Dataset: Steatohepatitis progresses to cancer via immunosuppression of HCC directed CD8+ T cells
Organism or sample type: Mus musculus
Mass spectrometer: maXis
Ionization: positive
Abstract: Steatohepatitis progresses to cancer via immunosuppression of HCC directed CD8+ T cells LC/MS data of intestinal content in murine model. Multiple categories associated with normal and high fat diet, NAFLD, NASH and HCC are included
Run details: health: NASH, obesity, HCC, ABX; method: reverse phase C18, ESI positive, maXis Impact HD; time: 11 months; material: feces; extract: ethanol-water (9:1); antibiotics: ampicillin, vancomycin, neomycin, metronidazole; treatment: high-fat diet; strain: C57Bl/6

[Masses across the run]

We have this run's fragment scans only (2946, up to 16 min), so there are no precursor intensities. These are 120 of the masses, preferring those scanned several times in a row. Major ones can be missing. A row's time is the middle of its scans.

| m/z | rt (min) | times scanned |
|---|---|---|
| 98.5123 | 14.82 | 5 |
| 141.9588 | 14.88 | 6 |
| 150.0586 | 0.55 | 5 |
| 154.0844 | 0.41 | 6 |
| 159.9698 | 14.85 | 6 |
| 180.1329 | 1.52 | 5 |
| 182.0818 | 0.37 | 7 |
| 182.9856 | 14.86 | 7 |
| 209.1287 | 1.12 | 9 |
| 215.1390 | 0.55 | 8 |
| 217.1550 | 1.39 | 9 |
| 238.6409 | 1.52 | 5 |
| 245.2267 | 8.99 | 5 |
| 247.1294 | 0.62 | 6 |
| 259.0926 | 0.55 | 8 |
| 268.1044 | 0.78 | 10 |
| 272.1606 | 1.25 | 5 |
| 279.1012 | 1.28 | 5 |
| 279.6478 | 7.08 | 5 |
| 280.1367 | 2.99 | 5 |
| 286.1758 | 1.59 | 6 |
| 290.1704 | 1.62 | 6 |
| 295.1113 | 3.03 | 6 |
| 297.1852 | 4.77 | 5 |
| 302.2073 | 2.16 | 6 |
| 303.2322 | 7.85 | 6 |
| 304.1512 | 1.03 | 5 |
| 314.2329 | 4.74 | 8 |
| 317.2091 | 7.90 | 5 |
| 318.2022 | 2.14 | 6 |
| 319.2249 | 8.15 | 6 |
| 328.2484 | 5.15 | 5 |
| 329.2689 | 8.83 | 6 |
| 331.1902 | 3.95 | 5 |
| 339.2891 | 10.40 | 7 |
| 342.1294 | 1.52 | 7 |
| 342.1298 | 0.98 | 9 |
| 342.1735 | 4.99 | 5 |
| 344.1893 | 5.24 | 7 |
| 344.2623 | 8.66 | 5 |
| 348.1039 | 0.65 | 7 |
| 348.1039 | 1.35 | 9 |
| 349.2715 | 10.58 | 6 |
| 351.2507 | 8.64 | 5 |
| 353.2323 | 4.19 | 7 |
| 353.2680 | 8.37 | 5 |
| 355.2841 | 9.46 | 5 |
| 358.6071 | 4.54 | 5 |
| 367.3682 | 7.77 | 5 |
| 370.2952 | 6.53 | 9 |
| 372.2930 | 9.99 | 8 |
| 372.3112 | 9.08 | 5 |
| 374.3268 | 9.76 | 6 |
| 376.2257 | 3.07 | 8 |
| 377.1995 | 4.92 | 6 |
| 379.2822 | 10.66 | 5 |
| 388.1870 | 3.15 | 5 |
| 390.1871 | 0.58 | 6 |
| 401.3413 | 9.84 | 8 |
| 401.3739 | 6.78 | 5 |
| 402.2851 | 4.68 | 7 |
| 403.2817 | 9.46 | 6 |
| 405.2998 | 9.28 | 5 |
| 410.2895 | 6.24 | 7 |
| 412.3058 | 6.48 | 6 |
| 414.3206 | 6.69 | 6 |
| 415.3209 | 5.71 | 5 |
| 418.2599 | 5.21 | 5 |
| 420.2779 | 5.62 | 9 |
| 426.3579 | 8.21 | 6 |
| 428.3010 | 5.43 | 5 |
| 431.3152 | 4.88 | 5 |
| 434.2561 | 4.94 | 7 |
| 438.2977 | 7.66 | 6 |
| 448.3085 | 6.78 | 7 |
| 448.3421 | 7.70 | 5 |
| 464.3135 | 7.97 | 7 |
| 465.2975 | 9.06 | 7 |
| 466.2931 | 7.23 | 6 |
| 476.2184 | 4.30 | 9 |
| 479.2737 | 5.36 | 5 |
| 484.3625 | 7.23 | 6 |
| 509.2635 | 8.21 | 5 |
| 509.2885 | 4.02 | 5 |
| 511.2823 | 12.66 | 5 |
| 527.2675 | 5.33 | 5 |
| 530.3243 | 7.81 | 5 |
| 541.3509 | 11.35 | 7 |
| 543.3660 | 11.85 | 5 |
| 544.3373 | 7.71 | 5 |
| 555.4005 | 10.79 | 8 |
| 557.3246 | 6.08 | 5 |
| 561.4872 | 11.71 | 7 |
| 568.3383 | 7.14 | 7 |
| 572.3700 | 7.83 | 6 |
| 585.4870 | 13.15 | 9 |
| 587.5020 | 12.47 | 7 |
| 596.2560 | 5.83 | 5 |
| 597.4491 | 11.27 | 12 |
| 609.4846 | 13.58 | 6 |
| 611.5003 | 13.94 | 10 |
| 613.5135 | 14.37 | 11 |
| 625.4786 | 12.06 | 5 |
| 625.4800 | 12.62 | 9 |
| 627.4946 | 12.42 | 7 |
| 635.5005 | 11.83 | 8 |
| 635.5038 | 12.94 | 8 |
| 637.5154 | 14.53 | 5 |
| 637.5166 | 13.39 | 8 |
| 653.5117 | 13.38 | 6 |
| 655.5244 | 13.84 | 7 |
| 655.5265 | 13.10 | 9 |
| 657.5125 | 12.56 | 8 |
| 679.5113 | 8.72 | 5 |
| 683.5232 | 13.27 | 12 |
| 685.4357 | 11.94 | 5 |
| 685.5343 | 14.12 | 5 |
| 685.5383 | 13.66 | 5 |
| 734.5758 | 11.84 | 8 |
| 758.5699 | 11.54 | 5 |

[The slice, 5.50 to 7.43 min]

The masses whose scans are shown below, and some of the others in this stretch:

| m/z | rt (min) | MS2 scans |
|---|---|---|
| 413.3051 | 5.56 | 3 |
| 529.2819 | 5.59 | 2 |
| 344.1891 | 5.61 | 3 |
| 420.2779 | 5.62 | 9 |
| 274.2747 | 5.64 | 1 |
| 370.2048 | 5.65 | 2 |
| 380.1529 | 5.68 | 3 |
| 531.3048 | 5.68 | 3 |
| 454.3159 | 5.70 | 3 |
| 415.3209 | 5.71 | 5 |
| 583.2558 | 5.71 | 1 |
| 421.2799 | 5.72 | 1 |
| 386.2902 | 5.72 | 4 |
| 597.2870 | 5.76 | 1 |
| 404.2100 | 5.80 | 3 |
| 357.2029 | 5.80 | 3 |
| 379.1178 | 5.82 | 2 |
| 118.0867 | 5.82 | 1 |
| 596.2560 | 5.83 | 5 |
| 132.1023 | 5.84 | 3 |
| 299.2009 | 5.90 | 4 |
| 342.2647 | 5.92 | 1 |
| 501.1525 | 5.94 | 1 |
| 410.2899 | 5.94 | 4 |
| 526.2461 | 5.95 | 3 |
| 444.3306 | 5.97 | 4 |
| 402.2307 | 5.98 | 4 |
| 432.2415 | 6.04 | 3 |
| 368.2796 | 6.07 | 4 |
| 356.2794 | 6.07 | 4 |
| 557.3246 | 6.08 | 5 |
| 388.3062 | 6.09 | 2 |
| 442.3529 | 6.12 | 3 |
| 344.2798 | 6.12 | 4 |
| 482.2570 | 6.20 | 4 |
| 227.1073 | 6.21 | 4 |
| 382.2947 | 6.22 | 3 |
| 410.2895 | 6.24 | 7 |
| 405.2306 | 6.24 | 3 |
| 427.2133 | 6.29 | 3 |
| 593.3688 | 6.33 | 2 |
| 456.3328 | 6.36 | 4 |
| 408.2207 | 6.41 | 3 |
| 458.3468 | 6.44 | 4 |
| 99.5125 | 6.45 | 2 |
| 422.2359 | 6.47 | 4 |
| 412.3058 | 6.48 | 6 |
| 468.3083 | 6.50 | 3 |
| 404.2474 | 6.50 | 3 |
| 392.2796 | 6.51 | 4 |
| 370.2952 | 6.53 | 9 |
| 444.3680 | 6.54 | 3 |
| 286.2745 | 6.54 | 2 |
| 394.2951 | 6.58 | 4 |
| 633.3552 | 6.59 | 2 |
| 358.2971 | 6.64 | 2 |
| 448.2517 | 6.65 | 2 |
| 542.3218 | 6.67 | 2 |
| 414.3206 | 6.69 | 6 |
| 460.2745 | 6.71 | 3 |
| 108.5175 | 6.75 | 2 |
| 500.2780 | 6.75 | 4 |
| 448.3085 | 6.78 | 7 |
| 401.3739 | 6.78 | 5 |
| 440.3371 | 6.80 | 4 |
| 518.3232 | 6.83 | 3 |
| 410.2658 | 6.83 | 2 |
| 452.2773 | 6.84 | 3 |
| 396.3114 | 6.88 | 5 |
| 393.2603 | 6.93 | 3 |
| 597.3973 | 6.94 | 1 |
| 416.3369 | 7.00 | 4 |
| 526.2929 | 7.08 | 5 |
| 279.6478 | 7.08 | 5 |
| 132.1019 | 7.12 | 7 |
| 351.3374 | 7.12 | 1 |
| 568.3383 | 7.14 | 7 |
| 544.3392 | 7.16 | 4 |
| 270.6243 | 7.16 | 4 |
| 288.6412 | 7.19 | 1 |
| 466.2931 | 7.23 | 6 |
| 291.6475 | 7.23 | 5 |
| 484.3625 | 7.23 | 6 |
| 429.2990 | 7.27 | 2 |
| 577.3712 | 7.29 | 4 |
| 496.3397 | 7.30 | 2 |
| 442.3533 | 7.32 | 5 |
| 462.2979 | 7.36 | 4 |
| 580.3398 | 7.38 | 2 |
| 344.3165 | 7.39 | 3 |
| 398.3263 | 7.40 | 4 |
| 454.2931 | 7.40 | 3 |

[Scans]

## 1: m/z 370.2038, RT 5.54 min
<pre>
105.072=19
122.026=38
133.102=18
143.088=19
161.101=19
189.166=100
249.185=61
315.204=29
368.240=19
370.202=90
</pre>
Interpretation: No confident match or formula.

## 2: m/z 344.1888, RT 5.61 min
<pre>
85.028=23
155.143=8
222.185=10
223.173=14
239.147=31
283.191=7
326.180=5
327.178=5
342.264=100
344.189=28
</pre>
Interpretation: Best ion formula, uncertain: C17H30NO4S+. A better scan would help confirm this.

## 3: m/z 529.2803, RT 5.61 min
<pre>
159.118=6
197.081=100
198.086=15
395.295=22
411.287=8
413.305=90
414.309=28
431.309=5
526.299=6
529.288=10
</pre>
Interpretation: Best ion formula, uncertain: C27H45O8S+. A better scan would help confirm this.

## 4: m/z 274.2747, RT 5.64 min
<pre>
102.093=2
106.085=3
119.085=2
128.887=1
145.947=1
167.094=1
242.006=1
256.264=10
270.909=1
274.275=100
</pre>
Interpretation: Composition C16H36NO2+; not identified further.

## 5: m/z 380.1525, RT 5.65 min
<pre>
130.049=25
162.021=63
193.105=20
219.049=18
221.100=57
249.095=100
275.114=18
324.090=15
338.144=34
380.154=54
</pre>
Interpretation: Losses from the precursor: C4H8 to 324.090. Fragments with one fitting formula: 130.049 C5H8NO3+.

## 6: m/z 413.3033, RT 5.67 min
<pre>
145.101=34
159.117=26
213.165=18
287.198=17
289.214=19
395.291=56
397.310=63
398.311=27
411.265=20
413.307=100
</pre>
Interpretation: Losses from the precursor: H2O to 395.291. Fragments with one fitting formula: 159.117 C12H15+, 145.101 C11H13+.

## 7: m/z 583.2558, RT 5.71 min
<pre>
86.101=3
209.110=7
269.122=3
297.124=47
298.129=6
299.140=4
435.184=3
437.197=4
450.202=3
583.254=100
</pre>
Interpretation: C33H35N4O6+; most likely C33H34N4O6 as [M+H]+. No structure assigned.
Fragment ions:
297.124 C17H17N2O3+
299.140 C17H19N2O3+
437.197 C27H25N4O2+
450.202 C25H28N3O5+
583.254 C33H35N4O6+ (precursor)
Structure candidates for C33H34N4O6 [M+H]+, most likely first:
C=CC1=C(C)C(=O)NC1=Cc1[nH]c(Cc2[nH]c3c(c2CCC(=O)O)C(C)C2=C(C=C)C(=O)NC2=C3)c(CCC(=O)O)c1C (16%)
C=C=c1c(C)c(O)[nH]c1=C=c1[nH]c(=Cc2[nH]c(C=c3[nH]c(O)c(C)c3=C=C)c(CCC(=O)O)c2C)c(C)c1CCC(=O)O (3%)
something else (81%)

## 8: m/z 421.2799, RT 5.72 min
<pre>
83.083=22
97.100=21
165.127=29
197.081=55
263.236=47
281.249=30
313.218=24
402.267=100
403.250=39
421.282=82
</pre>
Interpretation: C21H42NO5S+; most likely C21H41NO5S as [M+H]+. No structure assigned. The selected precursor is its M+1 isotope peak.

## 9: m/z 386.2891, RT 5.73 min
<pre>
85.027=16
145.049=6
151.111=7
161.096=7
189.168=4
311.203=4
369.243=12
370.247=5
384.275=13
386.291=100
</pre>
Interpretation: Best ion formula, uncertain: C21H40NO5+. A better scan would help confirm this.

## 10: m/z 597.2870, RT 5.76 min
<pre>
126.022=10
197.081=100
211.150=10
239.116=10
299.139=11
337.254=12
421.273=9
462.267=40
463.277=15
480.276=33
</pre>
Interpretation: No annotation.

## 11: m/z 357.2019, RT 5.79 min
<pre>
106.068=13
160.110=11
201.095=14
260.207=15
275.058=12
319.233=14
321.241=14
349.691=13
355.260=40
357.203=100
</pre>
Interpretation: No annotation.

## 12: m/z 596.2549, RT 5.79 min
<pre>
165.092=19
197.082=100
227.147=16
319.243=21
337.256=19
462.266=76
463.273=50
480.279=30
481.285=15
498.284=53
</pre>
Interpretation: C26H46NO10S2+; most likely C26H45NO10S2 as [M+H]+. No structure assigned. Class: Steroids and steroid derivatives.
Fragment ions:
197.082 C10H13O4+
227.147 C13H23OS+
319.243 C24H31+
337.256 C21H37OS+
463.273 C23H43O7S+
481.285 C23H45O8S+
Structure candidates for C26H45NO10S2 [M+H]+, most likely first:
3-Sulfocholyltaurine, CC(CCC(=O)NCCS(=O)(=O)O)C1CCC2C3C(O)CC4CC(OS(=O)(=O)O)CCC4(C)C3CC(O)C12C (20%)
CC(CCC(=O)NCCS(=O)(=O)O)C1CCC2C3C(OS(=O)(=O)O)CC4CC(O)CCC4(C)C3CC(O)C12C (10%)
CC(CCC(=O)NCCS(=O)(=O)O)C1CCC2C3C(OS(=O)(=O)O)C(O)C4CC(O)CCC4(C)C3CCC12C (5%)
something else (65%)

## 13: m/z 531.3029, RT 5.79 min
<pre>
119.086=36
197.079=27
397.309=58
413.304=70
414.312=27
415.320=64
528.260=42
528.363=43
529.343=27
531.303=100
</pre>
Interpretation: Fragments with one fitting formula: 119.086 C9H11+.

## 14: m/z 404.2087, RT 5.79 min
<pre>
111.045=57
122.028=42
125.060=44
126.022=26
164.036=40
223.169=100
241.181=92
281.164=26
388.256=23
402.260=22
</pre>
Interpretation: Best ion formula, uncertain: C19H34NO6S+. A better scan would help confirm this.

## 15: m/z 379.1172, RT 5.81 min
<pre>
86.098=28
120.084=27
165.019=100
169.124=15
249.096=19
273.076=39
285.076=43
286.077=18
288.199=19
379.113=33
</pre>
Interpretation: No confident match or formula.

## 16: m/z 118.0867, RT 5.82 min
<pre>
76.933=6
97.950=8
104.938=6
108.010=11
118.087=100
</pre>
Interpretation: Best ion formula, uncertain: C5H12NO2+.

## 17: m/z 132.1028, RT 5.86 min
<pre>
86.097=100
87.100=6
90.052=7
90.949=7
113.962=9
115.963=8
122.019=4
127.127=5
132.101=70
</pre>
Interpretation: Losses from the precursor: CH2O2 to 86.097. Fragments with one fitting formula: 86.097 C5H12N+. Often a marker: 86.097 (leucine or isoleucine immonium); isomers are possible.

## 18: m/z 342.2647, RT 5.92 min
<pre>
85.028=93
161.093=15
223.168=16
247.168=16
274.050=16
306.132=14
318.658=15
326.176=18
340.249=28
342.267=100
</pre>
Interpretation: Tentative formulas, best first: C19H36NO4+, score 0.30. Fragments with one fitting formula: 85.028 C4H5O2+.

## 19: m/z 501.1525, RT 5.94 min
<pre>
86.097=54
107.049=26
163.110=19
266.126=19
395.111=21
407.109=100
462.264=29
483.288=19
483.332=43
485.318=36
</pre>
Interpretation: Fragments with one fitting formula: 86.097 C5H12N+. Often a marker: 86.097 (leucine or isoleucine immonium); isomers are possible.

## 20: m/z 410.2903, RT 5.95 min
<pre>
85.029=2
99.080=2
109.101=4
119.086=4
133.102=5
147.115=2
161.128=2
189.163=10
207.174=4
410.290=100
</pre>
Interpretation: Best ion formula, uncertain: C23H40NO5+.
Fragment ions:
85.029 C4H5O2+
99.080 C6H11O+
109.101 C8H13+
119.086 C9H11+
133.102 C10H13+
189.163 C14H21+
207.174 C14H23O+
410.290 C23H40NO5+ (precursor)

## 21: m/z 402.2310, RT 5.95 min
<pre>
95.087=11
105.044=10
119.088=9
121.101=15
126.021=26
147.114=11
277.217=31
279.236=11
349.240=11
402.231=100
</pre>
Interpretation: Composition C20H36NO5S+; not identified further. A better scan would help confirm this.

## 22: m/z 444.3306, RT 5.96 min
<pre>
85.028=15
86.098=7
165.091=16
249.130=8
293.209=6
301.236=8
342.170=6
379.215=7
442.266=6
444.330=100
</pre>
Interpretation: Best ion formula, uncertain: C24H46NO6+.

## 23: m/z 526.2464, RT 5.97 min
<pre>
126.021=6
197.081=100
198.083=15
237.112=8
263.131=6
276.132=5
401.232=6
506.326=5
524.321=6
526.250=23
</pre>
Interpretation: Unknown.

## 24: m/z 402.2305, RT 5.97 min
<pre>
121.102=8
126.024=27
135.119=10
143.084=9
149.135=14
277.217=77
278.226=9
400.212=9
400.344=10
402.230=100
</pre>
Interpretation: Best ion formula, uncertain: C20H36NO5S+.

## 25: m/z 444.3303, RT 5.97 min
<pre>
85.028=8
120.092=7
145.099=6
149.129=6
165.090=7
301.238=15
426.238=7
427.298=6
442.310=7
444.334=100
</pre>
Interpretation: Fragments with one fitting formula: 85.028 C4H5O2+.

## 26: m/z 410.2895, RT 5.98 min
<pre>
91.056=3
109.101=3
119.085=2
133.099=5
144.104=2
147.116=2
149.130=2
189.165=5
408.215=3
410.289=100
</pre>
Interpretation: Best ion formula, uncertain: C23H40NO5+.

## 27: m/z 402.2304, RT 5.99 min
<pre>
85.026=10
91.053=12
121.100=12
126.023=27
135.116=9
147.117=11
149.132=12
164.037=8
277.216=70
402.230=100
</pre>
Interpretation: Best ion formula, uncertain: C20H36NO5S+. Class: Fatty Acyls.
Fragment ions:
135.116 C10H15+
147.117 C11H15+
149.132 C11H17+
164.037 C5H10NO3S+
277.216 C18H29O2+
402.230 C20H36NO5S+ (precursor)

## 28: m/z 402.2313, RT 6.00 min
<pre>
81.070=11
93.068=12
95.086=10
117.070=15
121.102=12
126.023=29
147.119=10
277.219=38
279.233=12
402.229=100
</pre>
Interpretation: Composition C20H36NO5S+; not identified further.

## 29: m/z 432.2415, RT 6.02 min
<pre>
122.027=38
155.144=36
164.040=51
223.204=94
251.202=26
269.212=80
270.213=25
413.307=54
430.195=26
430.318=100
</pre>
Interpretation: Best ion formula, uncertain: C21H38NO6S+.

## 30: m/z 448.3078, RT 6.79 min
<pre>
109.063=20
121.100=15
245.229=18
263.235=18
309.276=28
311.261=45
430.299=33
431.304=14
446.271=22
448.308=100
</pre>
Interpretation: Losses from the precursor: H2O to 430.299, C8H13NO5 to 245.229. Fragments with one fitting formula: 121.100 C9H13+.

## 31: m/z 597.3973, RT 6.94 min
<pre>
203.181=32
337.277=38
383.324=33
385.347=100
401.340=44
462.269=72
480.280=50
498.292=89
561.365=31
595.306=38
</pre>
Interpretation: Best ion formula, uncertain: C33H57O9+. The call may need more than this one scan. Much of the strong signal is not assigned to this ion.

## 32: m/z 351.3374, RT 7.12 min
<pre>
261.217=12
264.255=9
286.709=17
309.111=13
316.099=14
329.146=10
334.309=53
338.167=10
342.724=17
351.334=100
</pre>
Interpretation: No confident match or formula.

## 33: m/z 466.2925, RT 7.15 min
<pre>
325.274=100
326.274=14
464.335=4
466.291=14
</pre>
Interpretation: Lipid: LPE 17:1 (C22H44NO7P, [M+H]+).
Fragment ions:
325.274 C20H37O3+
466.291 C22H45NO7P+ (precursor)

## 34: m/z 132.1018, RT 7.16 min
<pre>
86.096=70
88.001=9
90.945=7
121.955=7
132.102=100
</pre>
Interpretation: C6H14NO2+; most likely C6H13NO2 as [M+H]+. No structure assigned. Class: Carboxylic acids and derivatives.
Fragment ions:
86.096 C5H12N+ loss of CH2O2
132.102 C6H14NO2+ (precursor)

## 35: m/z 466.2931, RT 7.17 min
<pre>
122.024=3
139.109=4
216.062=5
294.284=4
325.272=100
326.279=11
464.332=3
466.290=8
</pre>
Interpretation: Fragments are those of a lysophosphatidylethanolamine. Mass fits LPE 17:1, C22H44NO7P, as [M+H]+.
Fragment ions:
216.062 C5H15NO6P+
325.272 C20H37O3+
466.290 C22H45NO7P+ (precursor)

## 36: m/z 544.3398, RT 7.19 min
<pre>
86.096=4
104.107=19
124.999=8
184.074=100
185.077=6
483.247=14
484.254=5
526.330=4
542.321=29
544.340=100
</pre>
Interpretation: Fragments are those of a lysophosphatidylcholine. Mass fits LPC 20:4, C28H50NO7P, as [M+H]+. The chain is known only by its carbons and double bonds.
Fragment ions:
104.107 C5H14NO+
124.999 C2H6O4P+
184.074 C5H15NO4P+
544.340 C28H51NO7P+ (precursor)

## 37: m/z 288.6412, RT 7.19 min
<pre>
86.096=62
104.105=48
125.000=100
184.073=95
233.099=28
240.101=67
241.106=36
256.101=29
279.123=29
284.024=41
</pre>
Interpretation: Fragments with one fitting formula: 86.096 C5H12N+.

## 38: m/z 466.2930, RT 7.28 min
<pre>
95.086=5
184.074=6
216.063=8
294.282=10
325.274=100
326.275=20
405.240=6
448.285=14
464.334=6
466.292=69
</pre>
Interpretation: Composition C22H45NO7P+; not identified further. Class: Glycerophospholipids.
Fragment ions:
95.086 C7H11+
184.074 C5H15NO4P+
216.063 C5H15NO6P+
325.274 C20H37O3+
405.240 C20H38O6P+ loss of C2H7NO
466.292 C22H45NO7P+ (precursor)

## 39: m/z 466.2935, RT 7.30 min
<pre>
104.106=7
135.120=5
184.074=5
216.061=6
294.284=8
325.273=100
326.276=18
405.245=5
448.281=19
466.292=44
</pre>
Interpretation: Composition C22H45NO7P+; not identified further. Class: Glycerophospholipids.
Fragment ions:
104.106 C5H14NO+
184.074 C5H15NO4P+
325.273 C20H37O3+
448.281 C22H43NO6P+ loss of H2O
466.292 C22H45NO7P+ (precursor)

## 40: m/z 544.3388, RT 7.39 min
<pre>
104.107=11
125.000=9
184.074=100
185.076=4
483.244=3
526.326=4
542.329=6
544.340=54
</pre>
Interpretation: [M+H]+ of LPC 20:4, C28H50NO7P (rule-based lipid annotation).
Fragment ions:
104.107 C5H14NO+
125.000 C2H6O4P+
184.074 C5H15NO4P+
544.340 C28H51NO7P+ (precursor)

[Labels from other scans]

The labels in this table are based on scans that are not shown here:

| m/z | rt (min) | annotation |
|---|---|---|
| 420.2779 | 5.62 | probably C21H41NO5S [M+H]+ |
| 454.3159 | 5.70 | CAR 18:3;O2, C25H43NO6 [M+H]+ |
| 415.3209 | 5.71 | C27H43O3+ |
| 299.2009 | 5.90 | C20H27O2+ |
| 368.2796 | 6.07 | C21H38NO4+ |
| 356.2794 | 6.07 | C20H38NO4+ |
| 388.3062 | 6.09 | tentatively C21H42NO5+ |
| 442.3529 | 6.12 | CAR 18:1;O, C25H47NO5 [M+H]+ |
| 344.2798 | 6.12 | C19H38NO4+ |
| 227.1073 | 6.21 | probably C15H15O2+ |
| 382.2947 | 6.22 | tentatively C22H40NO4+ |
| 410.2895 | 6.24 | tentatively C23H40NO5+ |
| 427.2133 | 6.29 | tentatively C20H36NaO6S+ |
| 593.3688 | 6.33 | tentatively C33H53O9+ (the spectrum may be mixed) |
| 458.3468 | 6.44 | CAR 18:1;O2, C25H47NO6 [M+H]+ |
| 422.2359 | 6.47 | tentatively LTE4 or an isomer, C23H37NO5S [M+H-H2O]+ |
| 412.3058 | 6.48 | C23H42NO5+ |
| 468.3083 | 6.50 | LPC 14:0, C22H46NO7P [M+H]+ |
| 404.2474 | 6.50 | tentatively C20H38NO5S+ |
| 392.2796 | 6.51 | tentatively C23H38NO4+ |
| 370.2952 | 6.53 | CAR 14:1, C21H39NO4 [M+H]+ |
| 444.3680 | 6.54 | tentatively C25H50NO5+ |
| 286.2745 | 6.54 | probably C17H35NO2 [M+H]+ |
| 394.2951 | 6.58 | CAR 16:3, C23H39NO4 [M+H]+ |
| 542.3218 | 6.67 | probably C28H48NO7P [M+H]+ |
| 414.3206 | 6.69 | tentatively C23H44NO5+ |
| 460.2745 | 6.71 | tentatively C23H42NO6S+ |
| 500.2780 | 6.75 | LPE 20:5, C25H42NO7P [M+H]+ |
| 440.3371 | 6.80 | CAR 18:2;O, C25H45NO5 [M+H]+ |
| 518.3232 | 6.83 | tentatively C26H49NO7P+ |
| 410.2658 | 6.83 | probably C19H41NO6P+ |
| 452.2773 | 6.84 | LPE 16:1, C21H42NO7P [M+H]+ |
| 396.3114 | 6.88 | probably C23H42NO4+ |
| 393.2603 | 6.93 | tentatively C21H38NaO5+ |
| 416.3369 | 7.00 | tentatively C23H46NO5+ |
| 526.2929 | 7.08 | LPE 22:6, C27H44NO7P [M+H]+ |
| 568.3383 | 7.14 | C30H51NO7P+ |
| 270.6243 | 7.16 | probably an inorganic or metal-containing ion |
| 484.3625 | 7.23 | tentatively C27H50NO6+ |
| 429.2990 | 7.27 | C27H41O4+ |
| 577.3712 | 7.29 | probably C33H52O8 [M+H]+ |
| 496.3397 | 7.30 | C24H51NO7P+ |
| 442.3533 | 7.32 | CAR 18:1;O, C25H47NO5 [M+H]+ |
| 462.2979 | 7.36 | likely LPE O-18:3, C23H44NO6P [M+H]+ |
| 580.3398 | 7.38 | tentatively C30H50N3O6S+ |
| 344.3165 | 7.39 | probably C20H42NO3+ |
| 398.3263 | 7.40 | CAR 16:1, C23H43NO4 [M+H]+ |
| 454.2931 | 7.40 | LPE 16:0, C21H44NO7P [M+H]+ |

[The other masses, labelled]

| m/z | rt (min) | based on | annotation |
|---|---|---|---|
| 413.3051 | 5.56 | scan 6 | unassigned |
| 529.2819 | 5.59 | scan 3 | tentatively C27H45O8S+ |
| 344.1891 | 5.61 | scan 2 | tentatively C17H30NO4S+ |
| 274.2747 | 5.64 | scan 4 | probably C16H36NO2+ |
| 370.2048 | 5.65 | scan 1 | unassigned |
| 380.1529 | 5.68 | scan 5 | unassigned |
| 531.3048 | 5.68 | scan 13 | unassigned |
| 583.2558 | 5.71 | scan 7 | probably C33H34N4O6 [M+H]+ |
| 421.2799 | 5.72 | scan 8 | perhaps an isotope peak of C21H42NO5S+ |
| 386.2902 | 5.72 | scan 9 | tentatively C21H40NO5+ |
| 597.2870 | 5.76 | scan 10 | unassigned |
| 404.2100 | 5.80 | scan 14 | tentatively C19H34NO6S+ |
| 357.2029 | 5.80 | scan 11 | unassigned |
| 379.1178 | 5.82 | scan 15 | unassigned |
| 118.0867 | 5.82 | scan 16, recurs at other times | tentatively C5H12NO2+ (perhaps background, or a peak's tail) |
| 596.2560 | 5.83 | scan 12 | probably C26H45NO10S2 [M+H]+ |
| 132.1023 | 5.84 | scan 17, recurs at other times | unassigned (perhaps background, or a peak's tail) |
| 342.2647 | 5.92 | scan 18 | unassigned |
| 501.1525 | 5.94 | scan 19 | unassigned |
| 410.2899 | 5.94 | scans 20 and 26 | tentatively C23H40NO5+ |
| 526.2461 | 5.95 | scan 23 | unassigned |
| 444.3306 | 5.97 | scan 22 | tentatively C24H46NO6+ |
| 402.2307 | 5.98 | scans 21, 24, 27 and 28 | probably C20H36NO5S+ |
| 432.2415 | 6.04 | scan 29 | tentatively C21H38NO6S+ |
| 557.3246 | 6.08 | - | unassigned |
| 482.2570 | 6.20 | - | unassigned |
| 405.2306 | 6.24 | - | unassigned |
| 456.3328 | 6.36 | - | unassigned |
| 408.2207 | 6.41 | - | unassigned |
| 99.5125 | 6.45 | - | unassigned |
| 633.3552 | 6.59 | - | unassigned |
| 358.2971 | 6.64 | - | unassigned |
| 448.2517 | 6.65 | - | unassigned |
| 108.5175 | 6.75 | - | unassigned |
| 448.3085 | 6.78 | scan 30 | unassigned |
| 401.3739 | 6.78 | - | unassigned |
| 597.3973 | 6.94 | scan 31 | tentatively C33H57O9+ (the spectrum may be mixed) |
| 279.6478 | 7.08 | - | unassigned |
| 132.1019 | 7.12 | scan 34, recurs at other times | probably C6H13NO2 [M+H]+ (perhaps background, or a peak's tail) |
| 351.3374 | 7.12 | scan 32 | unassigned |
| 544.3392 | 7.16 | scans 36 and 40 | LPC 20:4, C28H50NO7P [M+H]+ |
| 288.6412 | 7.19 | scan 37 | unassigned |
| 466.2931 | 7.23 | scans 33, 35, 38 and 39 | LPE 17:1, C22H44NO7P [M+H]+ |
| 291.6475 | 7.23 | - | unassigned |